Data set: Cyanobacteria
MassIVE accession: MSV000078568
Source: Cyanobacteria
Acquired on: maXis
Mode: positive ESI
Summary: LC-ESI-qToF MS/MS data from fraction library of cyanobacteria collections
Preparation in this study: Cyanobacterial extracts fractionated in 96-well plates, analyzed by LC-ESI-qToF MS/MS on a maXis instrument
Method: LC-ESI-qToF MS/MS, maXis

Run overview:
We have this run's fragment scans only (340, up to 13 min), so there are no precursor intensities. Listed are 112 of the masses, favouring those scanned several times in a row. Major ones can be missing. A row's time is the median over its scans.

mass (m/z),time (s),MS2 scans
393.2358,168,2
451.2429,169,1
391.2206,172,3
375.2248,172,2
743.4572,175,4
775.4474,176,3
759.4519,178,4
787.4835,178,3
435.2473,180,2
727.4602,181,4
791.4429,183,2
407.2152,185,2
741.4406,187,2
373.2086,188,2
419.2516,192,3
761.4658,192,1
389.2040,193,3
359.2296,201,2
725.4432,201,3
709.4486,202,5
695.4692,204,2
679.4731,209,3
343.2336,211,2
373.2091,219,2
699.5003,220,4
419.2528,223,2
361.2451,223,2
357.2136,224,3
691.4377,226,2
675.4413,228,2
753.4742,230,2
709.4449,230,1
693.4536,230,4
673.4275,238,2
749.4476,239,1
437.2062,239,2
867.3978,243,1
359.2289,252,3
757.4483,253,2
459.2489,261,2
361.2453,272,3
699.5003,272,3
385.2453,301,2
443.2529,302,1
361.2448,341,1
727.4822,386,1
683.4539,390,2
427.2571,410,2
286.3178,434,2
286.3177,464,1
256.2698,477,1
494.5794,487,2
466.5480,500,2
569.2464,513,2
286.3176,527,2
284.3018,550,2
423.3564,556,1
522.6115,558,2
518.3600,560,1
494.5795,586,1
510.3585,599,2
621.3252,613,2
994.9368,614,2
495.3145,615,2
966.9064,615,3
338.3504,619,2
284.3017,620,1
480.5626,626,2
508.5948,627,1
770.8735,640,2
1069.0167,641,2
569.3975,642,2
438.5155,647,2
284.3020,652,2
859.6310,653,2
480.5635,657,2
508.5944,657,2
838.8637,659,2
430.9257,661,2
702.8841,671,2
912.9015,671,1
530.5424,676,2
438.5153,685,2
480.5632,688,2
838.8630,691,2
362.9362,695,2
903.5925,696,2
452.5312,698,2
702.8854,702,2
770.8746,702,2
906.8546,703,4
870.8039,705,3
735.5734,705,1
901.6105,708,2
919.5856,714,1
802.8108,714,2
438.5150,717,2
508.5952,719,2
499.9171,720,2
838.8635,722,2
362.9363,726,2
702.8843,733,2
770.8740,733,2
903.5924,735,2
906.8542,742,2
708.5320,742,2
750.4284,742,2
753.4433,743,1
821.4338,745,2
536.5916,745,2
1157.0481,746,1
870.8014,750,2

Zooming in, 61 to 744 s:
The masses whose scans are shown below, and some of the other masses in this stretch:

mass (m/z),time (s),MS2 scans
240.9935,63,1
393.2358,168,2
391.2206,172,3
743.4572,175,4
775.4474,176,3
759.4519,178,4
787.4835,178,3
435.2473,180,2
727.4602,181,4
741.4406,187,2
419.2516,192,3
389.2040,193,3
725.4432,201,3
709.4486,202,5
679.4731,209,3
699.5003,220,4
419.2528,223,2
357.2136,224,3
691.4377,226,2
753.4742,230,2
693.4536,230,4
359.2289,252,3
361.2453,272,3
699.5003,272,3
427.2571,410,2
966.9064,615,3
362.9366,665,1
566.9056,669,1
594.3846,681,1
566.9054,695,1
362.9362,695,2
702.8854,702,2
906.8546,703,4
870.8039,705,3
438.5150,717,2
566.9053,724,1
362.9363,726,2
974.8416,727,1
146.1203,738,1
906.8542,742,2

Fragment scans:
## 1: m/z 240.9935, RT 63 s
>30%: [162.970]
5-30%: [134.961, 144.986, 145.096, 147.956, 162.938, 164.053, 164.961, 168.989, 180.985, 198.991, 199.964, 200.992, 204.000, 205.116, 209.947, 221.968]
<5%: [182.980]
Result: Reads as inorganic or metal-containing ion. This scan alone may not settle the call.

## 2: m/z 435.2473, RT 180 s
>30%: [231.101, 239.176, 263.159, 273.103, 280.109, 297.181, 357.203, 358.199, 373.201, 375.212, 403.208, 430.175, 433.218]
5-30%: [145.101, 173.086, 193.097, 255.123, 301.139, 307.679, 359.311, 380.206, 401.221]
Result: Best ion formula, uncertain: C26H36NaO4+. This ion alone may not settle the call.

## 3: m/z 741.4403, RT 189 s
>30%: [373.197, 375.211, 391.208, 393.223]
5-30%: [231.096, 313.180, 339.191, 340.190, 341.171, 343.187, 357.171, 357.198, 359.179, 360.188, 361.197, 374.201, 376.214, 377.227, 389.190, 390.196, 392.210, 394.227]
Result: C38H62N4NaO9+; most likely C38H62N4O9 as [M+Na]+. No structure assigned. This ion alone may not settle the call.

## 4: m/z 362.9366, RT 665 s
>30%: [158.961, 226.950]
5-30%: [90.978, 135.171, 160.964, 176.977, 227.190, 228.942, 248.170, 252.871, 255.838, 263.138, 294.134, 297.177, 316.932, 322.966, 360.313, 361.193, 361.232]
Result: Reads as inorganic or metal-containing ion.

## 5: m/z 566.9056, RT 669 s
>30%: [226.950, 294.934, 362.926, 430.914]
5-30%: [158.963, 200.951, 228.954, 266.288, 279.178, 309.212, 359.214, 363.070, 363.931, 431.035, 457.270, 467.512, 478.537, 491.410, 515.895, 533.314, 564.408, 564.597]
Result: Reads as inorganic or metal-containing ion.

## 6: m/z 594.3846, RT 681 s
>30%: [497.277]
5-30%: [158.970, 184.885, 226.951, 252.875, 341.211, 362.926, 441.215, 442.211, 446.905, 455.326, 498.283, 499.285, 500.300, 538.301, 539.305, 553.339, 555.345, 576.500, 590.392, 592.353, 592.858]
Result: Best ion formula, uncertain: C42H48N3+.

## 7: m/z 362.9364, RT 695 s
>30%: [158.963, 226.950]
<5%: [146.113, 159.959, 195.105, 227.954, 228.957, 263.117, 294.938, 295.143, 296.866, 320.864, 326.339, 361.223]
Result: Reads as inorganic or metal-containing ion.

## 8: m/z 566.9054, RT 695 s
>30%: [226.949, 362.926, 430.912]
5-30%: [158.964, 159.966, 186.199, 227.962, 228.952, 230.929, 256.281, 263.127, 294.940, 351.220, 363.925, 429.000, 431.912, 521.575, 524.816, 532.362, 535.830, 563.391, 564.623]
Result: Reads as inorganic or metal-containing ion.

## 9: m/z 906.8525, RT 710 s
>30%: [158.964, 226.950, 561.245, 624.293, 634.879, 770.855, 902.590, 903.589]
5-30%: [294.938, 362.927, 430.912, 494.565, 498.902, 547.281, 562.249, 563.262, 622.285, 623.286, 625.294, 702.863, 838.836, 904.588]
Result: Best ion formula, uncertain: C57H112NO6+. This scan alone may not settle the call. Much of the strong signal is not assigned to this ion.

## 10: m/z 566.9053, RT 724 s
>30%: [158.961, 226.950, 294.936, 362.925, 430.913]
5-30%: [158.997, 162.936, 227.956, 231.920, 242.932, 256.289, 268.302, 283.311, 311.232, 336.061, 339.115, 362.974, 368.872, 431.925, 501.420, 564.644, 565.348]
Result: Reads as inorganic or metal-containing ion. This scan alone may not settle the call.

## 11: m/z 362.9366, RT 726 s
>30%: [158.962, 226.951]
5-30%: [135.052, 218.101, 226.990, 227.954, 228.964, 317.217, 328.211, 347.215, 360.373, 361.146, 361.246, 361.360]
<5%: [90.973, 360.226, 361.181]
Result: Reads as inorganic or metal-containing ion.

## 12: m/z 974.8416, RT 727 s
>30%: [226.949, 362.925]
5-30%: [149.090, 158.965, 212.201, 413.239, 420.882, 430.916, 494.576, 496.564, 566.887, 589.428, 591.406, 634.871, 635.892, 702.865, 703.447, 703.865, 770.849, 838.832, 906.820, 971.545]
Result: Best ion formula, uncertain: C58H113NNaO8+. This ion alone may not settle the call. Much of the strong signal is not assigned to this ion.

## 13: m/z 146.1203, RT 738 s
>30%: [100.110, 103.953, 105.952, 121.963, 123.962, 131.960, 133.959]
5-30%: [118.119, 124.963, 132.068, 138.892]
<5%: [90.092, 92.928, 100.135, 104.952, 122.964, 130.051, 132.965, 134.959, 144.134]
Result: Reads as inorganic or metal-containing ion.

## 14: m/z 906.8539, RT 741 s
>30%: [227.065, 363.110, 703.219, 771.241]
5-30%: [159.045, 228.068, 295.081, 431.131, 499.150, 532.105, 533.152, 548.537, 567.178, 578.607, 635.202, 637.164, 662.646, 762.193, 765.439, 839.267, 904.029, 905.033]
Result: Best ion formula, uncertain: C57H112NO6+. This scan alone may not settle the call. Much of the strong signal is not assigned to this ion.

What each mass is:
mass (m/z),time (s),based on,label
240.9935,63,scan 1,probably an inorganic or metal-containing ion
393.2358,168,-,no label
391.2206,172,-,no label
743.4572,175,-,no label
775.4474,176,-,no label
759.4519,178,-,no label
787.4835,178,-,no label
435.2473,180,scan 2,tentatively C26H36NaO4+
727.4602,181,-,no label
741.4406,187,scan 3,probably C38H62N4O9 [M+Na]+
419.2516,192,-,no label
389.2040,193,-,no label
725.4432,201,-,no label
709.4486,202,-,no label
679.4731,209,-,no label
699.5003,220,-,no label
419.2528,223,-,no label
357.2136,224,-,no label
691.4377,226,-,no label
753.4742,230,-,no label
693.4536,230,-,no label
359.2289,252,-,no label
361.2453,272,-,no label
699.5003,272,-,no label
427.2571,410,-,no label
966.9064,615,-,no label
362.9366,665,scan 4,probably an inorganic or metal-containing ion
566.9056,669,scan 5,probably an inorganic or metal-containing ion
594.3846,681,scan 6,tentatively C42H48N3+
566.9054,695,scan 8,probably an inorganic or metal-containing ion
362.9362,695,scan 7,probably an inorganic or metal-containing ion
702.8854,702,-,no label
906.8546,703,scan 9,tentatively C57H112NO6+ (the spectrum may be mixed)
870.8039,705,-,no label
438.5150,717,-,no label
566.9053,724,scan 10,probably an inorganic or metal-containing ion
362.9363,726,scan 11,probably an inorganic or metal-containing ion
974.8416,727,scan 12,tentatively C58H113NNaO8+ (the spectrum may be mixed)
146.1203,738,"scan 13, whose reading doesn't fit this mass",no label
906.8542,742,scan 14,tentatively C57H112NO6+ (the spectrum may be mixed)